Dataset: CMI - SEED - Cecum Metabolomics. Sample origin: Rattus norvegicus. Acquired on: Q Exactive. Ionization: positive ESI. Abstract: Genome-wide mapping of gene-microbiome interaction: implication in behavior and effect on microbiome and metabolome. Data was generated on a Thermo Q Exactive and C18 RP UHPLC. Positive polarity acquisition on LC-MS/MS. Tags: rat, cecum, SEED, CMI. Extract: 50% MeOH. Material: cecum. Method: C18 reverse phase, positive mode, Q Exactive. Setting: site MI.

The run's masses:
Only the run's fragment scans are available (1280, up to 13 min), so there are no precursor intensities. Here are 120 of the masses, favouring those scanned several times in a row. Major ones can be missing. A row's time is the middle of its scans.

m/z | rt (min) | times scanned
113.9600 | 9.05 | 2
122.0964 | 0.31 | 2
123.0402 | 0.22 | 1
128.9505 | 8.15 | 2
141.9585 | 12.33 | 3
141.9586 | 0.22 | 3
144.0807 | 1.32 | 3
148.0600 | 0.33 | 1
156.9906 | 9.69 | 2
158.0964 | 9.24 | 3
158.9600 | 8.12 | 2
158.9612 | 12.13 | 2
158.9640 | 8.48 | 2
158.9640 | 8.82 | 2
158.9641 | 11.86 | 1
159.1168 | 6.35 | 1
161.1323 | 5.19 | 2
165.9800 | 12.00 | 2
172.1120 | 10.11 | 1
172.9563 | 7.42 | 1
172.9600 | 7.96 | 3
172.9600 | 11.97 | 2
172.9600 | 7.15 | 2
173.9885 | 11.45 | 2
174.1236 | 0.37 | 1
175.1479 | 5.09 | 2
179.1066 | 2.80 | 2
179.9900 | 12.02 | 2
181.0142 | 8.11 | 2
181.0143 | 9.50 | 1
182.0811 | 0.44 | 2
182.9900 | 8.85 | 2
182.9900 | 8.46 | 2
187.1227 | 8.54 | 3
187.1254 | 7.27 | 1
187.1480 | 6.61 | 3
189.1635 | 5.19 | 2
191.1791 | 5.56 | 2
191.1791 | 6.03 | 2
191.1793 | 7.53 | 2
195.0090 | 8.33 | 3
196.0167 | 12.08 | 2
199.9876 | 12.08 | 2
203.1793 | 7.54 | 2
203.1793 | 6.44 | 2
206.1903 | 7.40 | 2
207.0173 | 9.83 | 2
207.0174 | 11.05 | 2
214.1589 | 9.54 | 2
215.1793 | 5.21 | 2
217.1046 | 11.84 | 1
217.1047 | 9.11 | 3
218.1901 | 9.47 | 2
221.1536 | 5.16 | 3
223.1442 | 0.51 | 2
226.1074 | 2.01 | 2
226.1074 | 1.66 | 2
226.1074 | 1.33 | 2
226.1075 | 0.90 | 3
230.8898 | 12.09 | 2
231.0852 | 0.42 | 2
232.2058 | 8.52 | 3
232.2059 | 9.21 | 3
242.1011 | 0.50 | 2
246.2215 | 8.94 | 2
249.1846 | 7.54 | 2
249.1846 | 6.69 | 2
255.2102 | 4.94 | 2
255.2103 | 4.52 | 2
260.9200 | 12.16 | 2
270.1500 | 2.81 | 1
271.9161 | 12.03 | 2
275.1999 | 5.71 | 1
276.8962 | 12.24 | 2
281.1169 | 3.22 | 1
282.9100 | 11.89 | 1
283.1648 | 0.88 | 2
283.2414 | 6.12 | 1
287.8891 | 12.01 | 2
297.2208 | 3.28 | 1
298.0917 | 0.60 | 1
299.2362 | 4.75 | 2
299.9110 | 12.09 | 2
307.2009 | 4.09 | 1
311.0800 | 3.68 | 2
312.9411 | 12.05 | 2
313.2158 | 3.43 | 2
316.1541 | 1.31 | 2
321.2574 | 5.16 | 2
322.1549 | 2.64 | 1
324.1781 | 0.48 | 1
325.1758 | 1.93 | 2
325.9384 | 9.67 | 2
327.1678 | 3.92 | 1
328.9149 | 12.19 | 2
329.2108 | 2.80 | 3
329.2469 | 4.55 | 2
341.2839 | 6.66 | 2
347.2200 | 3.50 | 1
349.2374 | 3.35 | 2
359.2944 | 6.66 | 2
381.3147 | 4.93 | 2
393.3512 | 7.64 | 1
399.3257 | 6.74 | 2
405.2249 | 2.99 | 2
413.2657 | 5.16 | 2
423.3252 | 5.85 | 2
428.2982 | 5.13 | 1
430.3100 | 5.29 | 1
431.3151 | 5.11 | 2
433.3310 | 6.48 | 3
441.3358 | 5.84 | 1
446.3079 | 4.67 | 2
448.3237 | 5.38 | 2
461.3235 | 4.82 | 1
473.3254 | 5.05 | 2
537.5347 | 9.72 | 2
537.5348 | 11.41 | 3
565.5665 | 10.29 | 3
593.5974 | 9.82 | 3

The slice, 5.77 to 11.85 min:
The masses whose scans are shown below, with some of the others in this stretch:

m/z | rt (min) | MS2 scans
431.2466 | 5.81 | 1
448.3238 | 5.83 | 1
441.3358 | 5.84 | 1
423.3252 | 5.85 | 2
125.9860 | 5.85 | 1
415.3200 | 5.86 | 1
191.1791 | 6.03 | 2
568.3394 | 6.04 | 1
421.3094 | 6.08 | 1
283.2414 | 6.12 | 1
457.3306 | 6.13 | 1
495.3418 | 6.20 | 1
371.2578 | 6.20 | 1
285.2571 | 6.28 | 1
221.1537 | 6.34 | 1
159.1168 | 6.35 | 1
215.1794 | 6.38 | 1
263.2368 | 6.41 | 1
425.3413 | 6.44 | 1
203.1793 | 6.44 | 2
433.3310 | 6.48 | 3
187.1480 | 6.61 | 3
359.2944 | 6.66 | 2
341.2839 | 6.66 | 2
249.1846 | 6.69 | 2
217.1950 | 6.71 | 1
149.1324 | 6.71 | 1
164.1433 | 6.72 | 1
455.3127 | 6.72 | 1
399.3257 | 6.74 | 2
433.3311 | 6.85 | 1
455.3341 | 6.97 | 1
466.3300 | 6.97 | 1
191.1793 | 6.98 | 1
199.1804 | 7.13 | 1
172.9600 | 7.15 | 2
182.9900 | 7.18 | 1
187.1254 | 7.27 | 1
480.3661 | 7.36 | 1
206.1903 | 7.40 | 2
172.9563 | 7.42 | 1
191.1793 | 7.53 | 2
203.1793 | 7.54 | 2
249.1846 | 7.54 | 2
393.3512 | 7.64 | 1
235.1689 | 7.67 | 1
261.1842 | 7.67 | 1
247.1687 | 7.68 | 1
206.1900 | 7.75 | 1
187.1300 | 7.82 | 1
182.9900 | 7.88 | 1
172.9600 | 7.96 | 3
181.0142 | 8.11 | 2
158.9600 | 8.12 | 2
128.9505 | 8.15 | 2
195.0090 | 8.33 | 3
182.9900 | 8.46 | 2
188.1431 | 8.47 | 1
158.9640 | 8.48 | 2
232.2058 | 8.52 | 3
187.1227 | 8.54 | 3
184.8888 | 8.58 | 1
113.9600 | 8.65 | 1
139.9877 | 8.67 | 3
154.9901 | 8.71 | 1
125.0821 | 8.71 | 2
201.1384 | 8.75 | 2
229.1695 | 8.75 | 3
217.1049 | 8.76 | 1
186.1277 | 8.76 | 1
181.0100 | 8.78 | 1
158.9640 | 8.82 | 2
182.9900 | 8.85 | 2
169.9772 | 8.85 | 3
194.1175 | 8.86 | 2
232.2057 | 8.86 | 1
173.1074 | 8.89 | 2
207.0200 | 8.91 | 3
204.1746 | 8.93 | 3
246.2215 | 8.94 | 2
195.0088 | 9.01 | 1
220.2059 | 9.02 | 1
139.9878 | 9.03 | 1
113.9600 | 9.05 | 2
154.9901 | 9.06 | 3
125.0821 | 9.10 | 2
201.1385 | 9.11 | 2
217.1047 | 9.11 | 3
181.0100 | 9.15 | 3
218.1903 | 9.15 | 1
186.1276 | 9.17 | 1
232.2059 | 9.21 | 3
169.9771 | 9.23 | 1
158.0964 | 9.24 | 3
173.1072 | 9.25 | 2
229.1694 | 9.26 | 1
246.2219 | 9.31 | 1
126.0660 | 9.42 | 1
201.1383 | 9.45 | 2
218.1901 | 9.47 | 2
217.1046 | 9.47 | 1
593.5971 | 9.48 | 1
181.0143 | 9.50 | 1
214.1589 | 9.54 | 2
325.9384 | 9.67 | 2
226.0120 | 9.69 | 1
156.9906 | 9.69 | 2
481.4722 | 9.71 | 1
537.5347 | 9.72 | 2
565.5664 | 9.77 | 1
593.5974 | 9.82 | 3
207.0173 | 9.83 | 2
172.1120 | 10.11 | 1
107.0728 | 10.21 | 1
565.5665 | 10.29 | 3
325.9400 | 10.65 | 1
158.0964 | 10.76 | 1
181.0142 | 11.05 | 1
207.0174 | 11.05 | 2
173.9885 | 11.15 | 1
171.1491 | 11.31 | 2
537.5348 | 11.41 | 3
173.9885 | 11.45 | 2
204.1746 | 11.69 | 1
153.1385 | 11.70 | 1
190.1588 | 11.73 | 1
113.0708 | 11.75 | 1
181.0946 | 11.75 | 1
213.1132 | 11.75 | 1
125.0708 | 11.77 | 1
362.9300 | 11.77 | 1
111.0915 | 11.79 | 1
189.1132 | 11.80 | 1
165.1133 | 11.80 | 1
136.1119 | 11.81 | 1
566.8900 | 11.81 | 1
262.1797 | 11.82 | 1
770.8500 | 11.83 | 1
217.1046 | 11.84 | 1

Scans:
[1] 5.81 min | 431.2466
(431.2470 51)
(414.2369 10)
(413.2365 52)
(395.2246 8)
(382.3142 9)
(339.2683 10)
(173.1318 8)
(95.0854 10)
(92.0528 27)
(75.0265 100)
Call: Precursor loses H2O to 413.2365. Fragments with one fitting formula: 173.1318 C13H17+, 95.0854 C7H11+. Ranked ion formulas (unconfirmed): C23H35N4O2S+, score 0.15. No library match.

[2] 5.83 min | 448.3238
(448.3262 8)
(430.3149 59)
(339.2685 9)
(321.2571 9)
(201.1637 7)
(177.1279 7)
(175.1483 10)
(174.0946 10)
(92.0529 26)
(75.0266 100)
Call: Tentative composition C27H46NO2S+. Estimated probability 0.84.
Assigned peaks: 448.3262 precursor; 430.3149 C27H44NOS+; 339.2685 C24H35O+; 321.2571 C24H33+; 201.1637 C15H21+; 177.1279 C12H17O+; 175.1483 C13H19+; 174.0946 C8H16NOS+; 92.0529 C3H10NS+; 75.0266 C3H7S+

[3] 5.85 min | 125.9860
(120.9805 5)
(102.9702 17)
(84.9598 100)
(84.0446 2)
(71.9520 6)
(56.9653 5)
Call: Likely calcium adduct ion: CaC3H4NO2+. Estimated probability 0.65.

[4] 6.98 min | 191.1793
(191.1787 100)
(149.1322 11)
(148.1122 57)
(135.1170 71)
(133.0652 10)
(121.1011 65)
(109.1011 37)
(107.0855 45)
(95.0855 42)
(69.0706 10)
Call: Composition C14H23+; not identified further. Estimated probability 1.00.
Assigned peaks: 191.1787 precursor; 149.1322 C11H17+; 135.1170 C10H15+; 121.1011 C9H13+; 109.1011 C8H13+; 107.0855 C8H11+; 95.0855 C7H11+; 69.0706 C5H9+

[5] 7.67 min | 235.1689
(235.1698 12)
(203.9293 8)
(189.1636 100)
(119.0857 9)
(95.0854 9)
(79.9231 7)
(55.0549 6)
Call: Composition C15H23O2+; not identified further. Estimated probability 1.00.
Assigned peaks: 235.1698 precursor; 189.1636 C14H21+; 119.0857 C9H11+; 95.0854 C7H11+; 55.0549 C4H7+

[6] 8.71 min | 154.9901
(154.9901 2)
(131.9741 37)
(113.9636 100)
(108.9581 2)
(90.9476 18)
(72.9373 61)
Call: Reads as inorganic or metal-containing ion. Estimated probability 0.80.

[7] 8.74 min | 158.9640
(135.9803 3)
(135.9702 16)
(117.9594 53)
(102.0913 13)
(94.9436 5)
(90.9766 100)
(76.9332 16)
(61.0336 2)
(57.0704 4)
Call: Reads as salt cluster ion. Estimated probability 0.80.

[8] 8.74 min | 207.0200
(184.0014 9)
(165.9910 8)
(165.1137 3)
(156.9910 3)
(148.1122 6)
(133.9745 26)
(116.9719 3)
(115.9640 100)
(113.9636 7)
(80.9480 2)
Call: Reads as inorganic or metal-containing ion. This scan alone may not settle the call. Estimated probability 0.78.

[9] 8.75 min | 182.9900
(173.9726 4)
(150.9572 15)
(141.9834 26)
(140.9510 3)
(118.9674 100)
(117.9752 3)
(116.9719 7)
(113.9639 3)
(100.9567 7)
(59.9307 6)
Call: Reads as inorganic or metal-containing ion. Estimated probability 0.80.

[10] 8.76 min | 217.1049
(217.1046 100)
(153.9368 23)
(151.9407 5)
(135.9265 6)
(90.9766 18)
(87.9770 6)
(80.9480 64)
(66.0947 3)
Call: Reads as inorganic or metal-containing ion. Estimated probability 0.80.

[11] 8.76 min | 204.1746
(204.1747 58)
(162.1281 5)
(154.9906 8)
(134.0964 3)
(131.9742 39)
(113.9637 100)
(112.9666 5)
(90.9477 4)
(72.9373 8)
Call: Tentative composition C14H22N+. The call may need more than this one scan. Much of the strong signal is not assigned to this ion.

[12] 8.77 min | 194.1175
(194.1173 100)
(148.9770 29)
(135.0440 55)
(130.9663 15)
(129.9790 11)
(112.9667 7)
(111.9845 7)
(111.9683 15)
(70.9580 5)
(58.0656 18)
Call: Likely formula C11H16NO2 ([M]+, ion C11H16NO2+).

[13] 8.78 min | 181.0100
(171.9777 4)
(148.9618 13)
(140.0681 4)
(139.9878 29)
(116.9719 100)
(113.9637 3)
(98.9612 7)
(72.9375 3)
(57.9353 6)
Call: Reads as inorganic or metal-containing ion. Estimated probability 0.80.

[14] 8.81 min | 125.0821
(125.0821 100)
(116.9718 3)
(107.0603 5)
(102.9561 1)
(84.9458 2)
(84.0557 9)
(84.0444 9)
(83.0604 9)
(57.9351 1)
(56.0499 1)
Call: Tentative composition C5H9N4+.

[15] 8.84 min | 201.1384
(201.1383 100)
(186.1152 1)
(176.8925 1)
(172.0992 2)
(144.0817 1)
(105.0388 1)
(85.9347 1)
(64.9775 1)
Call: Likely formula C13H16N2 ([M+H]+, ion C13H17N2+). Estimated probability 0.86.
Structure candidates, most likely first: 5-MeO-DMT, COc1ccc2[nH]cc(CCN(C)C)c2c1 as [M+H-H2O]+: 0.06; 3-ethyl-1,6,8-trimethyl-2,7-naphthyridine, CCc1cc2cc(C)nc(C)c2c(C)n1 as [M+H]+: 0.05; CCN(C)CC(O)c1c[nH]c2ccccc12 as [M+H-H2O]+ (in silico): 0.03; none of these: 0.86
Assigned peaks: 201.1383 precursor; 186.1152 C12H14N2+•; 172.0992 C11H12N2+•; 144.0817 C10H10N+

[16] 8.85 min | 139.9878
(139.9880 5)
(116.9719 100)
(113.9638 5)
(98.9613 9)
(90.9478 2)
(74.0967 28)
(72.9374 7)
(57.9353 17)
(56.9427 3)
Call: Reads as inorganic or metal-containing ion. Estimated probability 0.80.

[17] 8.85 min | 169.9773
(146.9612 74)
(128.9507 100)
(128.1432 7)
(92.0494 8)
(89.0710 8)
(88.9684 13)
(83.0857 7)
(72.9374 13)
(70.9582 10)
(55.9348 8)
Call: Reads as inorganic or metal-containing ion. Estimated probability 0.80.

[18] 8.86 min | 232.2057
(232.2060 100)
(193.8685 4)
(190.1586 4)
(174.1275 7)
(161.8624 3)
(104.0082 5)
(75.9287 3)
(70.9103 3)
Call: Composition C16H26N+; not identified further.

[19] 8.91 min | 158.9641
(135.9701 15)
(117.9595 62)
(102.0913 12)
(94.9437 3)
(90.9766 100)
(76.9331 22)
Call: Reads as salt cluster ion. Estimated probability 0.80.

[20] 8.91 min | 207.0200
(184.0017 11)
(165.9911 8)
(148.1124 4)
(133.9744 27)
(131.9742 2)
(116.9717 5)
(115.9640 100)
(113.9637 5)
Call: Reads as inorganic or metal-containing ion. This scan alone may not settle the call. Estimated probability 0.78.

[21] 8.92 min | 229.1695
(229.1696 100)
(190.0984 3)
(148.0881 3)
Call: Tentative composition C15H21N2+. This scan alone may not settle the call.

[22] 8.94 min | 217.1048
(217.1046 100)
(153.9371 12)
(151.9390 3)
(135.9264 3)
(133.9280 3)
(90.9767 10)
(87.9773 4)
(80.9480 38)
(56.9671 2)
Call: Reads as inorganic or metal-containing ion. Estimated probability 0.80.

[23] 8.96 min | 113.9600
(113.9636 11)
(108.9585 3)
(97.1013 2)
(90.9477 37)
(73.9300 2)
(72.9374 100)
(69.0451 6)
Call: Reads as inorganic or metal-containing ion. Estimated probability 0.80.

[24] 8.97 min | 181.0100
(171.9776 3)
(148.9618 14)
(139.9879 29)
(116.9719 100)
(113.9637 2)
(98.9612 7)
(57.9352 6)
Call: Reads as inorganic or metal-containing ion. Estimated probability 0.80.

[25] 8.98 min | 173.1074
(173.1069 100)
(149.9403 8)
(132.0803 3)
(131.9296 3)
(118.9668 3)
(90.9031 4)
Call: Reads as inorganic or metal-containing ion. Estimated probability 0.80.

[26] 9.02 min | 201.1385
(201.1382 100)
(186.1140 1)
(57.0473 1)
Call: Composition C13H17N2+; not identified further. This scan alone may not settle the call.

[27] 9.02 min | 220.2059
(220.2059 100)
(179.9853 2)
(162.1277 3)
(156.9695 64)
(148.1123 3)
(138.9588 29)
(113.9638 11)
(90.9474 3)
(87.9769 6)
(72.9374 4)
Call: Reads as inorganic or metal-containing ion. Estimated probability 0.80.

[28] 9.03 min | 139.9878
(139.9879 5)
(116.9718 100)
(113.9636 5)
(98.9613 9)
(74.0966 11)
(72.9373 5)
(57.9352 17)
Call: Reads as inorganic or metal-containing ion. This scan alone may not settle the call. Estimated probability 0.78.

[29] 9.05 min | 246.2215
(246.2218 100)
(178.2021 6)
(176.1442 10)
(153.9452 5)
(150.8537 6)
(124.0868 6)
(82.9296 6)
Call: Likely formula C17H27N ([M+H]+, ion C17H28N+).

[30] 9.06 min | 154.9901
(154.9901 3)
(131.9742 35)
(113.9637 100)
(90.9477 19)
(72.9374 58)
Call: Reads as inorganic or metal-containing ion. Estimated probability 0.80.

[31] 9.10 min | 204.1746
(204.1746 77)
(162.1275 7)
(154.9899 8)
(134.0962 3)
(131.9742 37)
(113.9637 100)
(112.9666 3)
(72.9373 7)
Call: Tentative composition C14H22N+. The call may need more than this one scan. Much of the strong signal is not assigned to this ion.

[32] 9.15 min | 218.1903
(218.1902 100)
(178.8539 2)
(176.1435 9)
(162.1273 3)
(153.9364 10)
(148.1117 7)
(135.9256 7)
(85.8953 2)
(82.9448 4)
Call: Tentative composition C15H24N+.

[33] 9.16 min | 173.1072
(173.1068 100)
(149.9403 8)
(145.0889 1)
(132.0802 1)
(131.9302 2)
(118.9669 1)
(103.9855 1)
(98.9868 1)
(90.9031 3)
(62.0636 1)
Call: Reads as inorganic or metal-containing ion. Estimated probability 0.80.

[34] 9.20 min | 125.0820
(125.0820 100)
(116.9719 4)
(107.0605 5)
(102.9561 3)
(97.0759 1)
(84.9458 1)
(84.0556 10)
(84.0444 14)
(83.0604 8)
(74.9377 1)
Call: Tentative composition C5H9N4+.

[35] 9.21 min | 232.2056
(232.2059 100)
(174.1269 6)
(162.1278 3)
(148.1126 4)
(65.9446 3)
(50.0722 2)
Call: Likely formula C16H25N ([M+H]+, ion C16H26N+). Estimated probability 0.74.
Structure candidates for C16H25N [M+H]+, most likely first: N-[2,6-di(propan-2-yl)phenyl]-2-methylpropan-1-imine, CC(C)C=Nc1c(C(C)C)cccc1C(C)C: 0.12; CC1=CC2C(C(C)C)CCC(C)(C#N)C2CC1: 0.05; none of these: 0.83
Assigned peaks: 232.2059 precursor; 174.1269 C12H16N+; 162.1278 C11H16N+; 148.1126 C10H14N+

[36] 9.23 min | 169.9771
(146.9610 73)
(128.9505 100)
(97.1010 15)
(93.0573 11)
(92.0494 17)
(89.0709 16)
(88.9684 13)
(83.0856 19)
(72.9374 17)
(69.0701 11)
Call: Reads as inorganic or metal-containing ion. Estimated probability 0.80.

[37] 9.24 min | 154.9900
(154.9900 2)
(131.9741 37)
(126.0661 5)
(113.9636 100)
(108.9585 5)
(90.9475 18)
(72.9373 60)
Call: Reads as inorganic or metal-containing ion. Estimated probability 0.80.

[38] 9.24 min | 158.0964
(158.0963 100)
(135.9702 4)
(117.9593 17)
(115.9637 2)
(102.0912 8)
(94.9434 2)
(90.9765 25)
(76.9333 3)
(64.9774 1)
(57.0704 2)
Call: Reads as inorganic or metal-containing ion. This scan alone may not settle the call. Estimated probability 0.78.

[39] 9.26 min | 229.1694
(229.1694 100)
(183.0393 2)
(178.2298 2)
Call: Tentative composition C15H21N2+. Another ion of the same compound would help confirm this.

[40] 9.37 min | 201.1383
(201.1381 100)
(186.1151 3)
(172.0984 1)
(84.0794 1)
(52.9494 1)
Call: Likely formula C13H16N2 ([M+H]+, ion C13H17N2+). Estimated probability 0.91.
Structure candidates for C13H16N2 [M+H]+, most likely first: 6-ethyl-1-propan-2-yl-2,7-naphthyridine, CCc1cc2ccnc(C(C)C)c2cn1: 0.06; 1-ethyl-6-propan-2-yl-2,7-naphthyridine, CCc1nccc2cc(C(C)C)ncc12: 0.04; none of these: 0.90
Assigned peaks: 201.1381 precursor; 186.1151 C12H14N2+•; 172.0984 C11H12N2+•

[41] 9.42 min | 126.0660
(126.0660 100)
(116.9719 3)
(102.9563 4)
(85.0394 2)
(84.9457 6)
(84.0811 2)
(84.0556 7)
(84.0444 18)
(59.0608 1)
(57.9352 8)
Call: Likely formula C5H7N3O ([M+H]+, ion C5H8N3O+). Estimated probability 0.98.
Structure candidates for C5H7N3O [M+H]+, most likely first: 2-amino-4-hydroxy-6-methylpyrimidine, Cc1cc(O)nc(N)n1: 0.48; none of these: 0.52
Assigned peaks: 126.0660 precursor; 85.0394 C3H5N2O+; 84.0556 C3H6N3+; 84.0444 C4H6NO+; 59.0608 C2H7N2+

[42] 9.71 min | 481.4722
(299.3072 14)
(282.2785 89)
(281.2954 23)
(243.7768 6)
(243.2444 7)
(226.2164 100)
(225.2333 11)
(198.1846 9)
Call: Likely formula C30H60N2O2 ([M+H]+, ion C30H61N2O2+). Estimated probability 0.96.
Structure candidates for C30H60N2O2 [M+H]+, most likely first: CCCCCCCCCCCCCCCC(=O)NCCNC(=O)CCCCCCCCCCC (in silico): 0.18; none of these: 0.82
Assigned peaks: 282.2785 C18H36NO+; 281.2954 C18H37N2+; 226.2164 C14H28NO+; 225.2333 C14H29N2+; 198.1846 C12H24NO+

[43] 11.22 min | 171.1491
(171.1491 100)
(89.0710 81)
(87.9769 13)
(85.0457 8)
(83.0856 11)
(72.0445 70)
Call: Likely formula C9H18N2O ([M+H]+, ion C9H19N2O+). Estimated probability 0.93.
Structure candidates for C9H18N2O [M+H]+, most likely first: 3-Cyclohexyl-1,1-dimethylurea, CN(C)C(=O)NC1CCCCC1: 0.35; none of these: 0.65
Assigned peaks: 171.1491 precursor; 89.0710 C3H9N2O+; 83.0856 C6H11+; 72.0445 C3H6NO+

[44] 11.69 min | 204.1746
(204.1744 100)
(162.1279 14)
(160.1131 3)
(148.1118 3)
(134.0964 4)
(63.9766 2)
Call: Composition C14H22N+; not identified further. Estimated probability 1.00.
Assigned peaks: 204.1744 precursor; 162.1279 C11H16N+; 148.1118 C10H14N+; 134.0964 C9H12N+

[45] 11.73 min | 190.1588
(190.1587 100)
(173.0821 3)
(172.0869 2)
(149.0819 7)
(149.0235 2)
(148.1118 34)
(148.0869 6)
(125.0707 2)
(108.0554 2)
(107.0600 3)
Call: Composition C13H20N+; not identified further. Estimated probability 1.00.
Structure candidates for C13H19N [M+H]+, most likely first: 3,3-dimethyl-6-propan-2-yl-1,2-dihydroindole, CC(C)c1ccc2c(c1)NCC2(C)C: 0.04; 2-methyl-8-propan-2-yl-1,2,3,4-tetrahydroquinoline, CC1CCc2cccc(C(C)C)c2N1: 0.04; 3,3-dimethyl-7-propan-2-yl-1,2-dihydroindole, CC(C)c1cccc2c1NCC2(C)C: 0.04; none of these: 0.88
Assigned peaks: 190.1587 precursor; 148.1118 C10H14N+

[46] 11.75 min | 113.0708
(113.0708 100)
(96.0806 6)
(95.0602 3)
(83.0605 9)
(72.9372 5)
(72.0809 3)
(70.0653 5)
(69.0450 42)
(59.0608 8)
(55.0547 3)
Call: Likely formula C5H8N2O ([M+H]+, ion C5H9N2O+). Estimated probability 0.89.
Structure candidates for C5H8N2O [M+H]+, most likely first: OCCn1ccnc1: 0.17; none of these: 0.83
Assigned peaks: 113.0708 precursor; 95.0602 C5H7N2+; 83.0605 C4H7N2+; 70.0653 C4H8N+; 69.0450 C3H5N2+; 59.0608 C2H7N2+; 55.0547 C4H7+

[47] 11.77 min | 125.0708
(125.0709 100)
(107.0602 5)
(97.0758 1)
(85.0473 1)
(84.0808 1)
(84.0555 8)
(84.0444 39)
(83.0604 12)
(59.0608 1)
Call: Composition C6H9N2O+; not identified further. Estimated probability 1.00. Class: Diazines.
Assigned peaks: 125.0709 precursor; 107.0602 C6H7N2+; 84.0444 C4H6NO+; 83.0604 C4H7N2+

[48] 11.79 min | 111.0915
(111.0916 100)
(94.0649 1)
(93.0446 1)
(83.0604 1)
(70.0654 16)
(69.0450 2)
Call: Composition C6H11N2+; not identified further. Estimated probability 1.00.
Assigned peaks: 111.0916 precursor; 94.0649 C6H8N+; 83.0604 C4H7N2+; 70.0654 C4H8N+; 69.0450 C3H5N2+

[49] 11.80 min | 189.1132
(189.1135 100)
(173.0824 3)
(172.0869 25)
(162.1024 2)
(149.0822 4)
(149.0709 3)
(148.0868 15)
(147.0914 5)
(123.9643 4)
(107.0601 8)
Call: Composition C10H13N4+; not identified further. Estimated probability 1.00.
Assigned peaks: 189.1135 precursor; 173.0824 C9H9N4+; 172.0869 C10H10N3+; 162.1024 C9H12N3+; 149.0822 C7H9N4+; 148.0868 C8H10N3+; 147.0914 C9H11N2+; 107.0601 C6H7N2+

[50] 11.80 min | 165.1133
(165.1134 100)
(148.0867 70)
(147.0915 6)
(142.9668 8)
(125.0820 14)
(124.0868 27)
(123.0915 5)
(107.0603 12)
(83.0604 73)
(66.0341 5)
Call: Composition C8H13N4+; not identified further. Estimated probability 1.00.
Assigned peaks: 165.1134 precursor; 148.0867 C8H10N3+; 125.0820 C5H9N4+; 124.0868 C6H10N3+; 123.0915 C7H11N2+; 107.0603 C6H7N2+; 83.0604 C4H7N2+; 66.0341 C4H4N+

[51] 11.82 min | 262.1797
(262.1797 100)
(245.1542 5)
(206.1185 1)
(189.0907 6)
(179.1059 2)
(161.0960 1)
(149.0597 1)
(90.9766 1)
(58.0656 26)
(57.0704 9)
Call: Composition C16H24NO2+; not identified further. Estimated probability 1.00.
Assigned peaks: 262.1797 precursor; 245.1542 C16H21O2+; 189.0907 C12H13O2+; 179.1059 C11H15O2+; 161.0960 C11H13O+; 149.0597 C9H9O2+; 58.0656 C3H8N+; 57.0704 C4H9+

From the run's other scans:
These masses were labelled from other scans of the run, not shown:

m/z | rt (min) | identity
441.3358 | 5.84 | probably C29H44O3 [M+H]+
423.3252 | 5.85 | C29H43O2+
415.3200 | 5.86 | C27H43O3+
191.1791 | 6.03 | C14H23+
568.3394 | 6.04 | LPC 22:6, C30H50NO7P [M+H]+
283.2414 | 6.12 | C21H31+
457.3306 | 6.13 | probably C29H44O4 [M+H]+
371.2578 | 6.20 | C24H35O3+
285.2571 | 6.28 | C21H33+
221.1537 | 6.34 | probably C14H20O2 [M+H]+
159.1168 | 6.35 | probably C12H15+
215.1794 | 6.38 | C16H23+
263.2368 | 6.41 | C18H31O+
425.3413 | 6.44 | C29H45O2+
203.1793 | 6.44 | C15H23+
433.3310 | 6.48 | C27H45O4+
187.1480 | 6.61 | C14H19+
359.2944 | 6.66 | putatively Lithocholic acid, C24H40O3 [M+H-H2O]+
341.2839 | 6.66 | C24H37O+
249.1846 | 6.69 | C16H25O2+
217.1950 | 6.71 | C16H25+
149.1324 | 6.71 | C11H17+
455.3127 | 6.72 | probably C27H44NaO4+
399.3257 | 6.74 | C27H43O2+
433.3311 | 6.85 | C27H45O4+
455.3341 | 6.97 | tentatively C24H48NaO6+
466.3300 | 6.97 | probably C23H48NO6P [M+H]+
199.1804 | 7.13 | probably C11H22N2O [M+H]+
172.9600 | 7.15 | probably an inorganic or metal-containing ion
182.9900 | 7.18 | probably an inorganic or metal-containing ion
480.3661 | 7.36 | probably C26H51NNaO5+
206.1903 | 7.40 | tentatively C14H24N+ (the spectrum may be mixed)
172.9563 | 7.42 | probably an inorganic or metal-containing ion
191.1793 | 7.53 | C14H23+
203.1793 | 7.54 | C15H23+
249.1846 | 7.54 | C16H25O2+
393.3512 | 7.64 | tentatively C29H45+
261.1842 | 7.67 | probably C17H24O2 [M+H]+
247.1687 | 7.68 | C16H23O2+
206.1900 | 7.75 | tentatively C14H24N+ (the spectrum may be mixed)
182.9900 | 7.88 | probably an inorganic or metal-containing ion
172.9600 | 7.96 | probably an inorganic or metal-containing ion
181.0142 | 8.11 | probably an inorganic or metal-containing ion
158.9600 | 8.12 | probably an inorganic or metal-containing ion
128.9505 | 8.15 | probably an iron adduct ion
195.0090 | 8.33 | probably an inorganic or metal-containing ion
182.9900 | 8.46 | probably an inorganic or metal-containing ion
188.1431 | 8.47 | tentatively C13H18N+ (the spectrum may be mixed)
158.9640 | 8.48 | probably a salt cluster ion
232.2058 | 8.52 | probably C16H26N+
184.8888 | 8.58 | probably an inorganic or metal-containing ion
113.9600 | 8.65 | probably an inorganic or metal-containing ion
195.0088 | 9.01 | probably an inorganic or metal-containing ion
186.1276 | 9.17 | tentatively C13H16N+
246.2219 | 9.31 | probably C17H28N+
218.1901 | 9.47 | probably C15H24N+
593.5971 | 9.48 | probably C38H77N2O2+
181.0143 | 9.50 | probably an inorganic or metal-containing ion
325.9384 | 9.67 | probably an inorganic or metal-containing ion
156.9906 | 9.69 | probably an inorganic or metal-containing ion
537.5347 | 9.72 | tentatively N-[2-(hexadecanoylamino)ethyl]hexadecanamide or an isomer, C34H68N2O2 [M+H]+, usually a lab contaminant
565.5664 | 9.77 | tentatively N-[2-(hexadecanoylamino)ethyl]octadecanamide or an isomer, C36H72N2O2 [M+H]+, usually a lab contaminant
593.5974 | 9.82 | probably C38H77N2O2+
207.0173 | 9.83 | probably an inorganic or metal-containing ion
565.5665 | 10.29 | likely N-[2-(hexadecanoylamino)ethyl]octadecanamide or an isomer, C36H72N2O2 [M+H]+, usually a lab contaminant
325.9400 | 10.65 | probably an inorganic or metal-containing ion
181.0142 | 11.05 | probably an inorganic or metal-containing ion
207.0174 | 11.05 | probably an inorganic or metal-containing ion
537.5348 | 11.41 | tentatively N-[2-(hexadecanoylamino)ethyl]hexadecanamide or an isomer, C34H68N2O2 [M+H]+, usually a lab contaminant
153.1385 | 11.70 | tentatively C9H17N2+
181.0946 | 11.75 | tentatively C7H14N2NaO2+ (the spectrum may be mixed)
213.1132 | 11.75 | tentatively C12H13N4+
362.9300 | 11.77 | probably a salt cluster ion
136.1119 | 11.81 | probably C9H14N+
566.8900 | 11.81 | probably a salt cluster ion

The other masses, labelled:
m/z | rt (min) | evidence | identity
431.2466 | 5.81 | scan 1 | unknown
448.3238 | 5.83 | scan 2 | tentatively C27H46NO2S+
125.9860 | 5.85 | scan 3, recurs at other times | probably a calcium adduct ion (perhaps background, or a peak's tail)
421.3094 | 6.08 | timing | probably [M+H-2H2O]+ of the molecule that gives 457.3306 (C29H44O4)
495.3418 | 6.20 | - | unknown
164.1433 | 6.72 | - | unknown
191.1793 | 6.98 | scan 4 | C14H23+
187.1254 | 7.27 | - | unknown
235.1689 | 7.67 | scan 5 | C15H23O2+
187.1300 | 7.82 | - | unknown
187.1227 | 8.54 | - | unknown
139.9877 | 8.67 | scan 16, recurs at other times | probably an inorganic or metal-containing ion (perhaps background, or a peak's tail)
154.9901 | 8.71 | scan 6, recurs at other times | probably an inorganic or metal-containing ion (perhaps background, or a peak's tail)
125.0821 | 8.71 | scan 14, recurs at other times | tentatively C5H9N4+ (perhaps background, or a peak's tail)
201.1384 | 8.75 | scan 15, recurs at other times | probably C13H16N2 [M+H]+ (perhaps background, or a peak's tail)
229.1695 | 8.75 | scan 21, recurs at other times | tentatively C15H21N2+ (perhaps background, or a peak's tail)
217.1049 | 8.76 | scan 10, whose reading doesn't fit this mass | unknown
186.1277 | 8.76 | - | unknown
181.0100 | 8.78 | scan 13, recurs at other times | probably an inorganic or metal-containing ion (perhaps background, or a peak's tail)
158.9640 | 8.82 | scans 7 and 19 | probably a salt cluster ion
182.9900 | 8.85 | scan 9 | probably an inorganic or metal-containing ion
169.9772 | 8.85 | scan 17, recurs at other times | probably an inorganic or metal-containing ion (perhaps background, or a peak's tail)
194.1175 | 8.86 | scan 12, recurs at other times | probably C11H16NO2 [M]+ (perhaps background, or a peak's tail)
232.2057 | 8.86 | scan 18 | probably C16H26N+
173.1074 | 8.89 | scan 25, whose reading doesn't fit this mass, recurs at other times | unknown (perhaps background, or a peak's tail)
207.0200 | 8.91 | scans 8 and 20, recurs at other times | probably an inorganic or metal-containing ion (perhaps background, or a peak's tail)
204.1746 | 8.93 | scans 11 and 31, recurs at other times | tentatively C14H22N+ (the spectrum may be mixed) (perhaps background, or a peak's tail)
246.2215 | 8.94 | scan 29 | probably C17H27N [M+H]+
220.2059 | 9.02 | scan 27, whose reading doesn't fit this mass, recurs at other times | unknown (perhaps background, or a peak's tail)
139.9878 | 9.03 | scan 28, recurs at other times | probably an inorganic or metal-containing ion (perhaps background, or a peak's tail)
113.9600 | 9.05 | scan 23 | probably an inorganic or metal-containing ion
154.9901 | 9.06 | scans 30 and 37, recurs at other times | probably an inorganic or metal-containing ion (perhaps background, or a peak's tail)
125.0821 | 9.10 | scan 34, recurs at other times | tentatively C5H9N4+ (perhaps background, or a peak's tail)
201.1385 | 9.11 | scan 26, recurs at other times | probably C13H17N2+ (perhaps background, or a peak's tail)
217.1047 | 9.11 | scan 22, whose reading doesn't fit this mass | unknown
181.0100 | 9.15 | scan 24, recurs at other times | probably an inorganic or metal-containing ion (perhaps background, or a peak's tail)
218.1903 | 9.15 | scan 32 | tentatively C15H24N+
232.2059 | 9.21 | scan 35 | probably C16H25N [M+H]+
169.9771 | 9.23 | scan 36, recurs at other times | probably an inorganic or metal-containing ion (perhaps background, or a peak's tail)
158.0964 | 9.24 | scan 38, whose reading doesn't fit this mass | unknown
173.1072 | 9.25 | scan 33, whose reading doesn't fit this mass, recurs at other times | unknown (perhaps background, or a peak's tail)
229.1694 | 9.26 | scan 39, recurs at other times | tentatively C15H21N2+ (perhaps background, or a peak's tail)
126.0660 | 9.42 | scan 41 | probably C5H7N3O [M+H]+
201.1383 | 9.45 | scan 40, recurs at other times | probably C13H16N2 [M+H]+ (perhaps background, or a peak's tail)
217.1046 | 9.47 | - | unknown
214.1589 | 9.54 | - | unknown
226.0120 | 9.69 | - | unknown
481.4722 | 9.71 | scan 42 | probably C30H60N2O2 [M+H]+
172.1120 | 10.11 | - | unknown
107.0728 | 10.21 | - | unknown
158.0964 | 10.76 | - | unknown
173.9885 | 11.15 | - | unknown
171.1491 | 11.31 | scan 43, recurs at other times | probably C9H18N2O [M+H]+ (perhaps background, or a peak's tail)
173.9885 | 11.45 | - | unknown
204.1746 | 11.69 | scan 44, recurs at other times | C14H22N+ (perhaps background, or a peak's tail)
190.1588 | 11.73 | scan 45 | C13H20N+
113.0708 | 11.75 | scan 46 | probably C5H8N2O [M+H]+
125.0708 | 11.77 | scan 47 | C6H9N2O+
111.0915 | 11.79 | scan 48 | C6H11N2+
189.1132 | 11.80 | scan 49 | C10H13N4+
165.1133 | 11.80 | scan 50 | C8H13N4+
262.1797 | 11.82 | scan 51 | C16H24NO2+
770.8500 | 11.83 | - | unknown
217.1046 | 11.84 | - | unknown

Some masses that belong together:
- At 6.13 min, 2 masses probably come from one molecule, C29H44O4: 457.3306 [M+H]+ and 421.3094 [M+H-2H2O]+.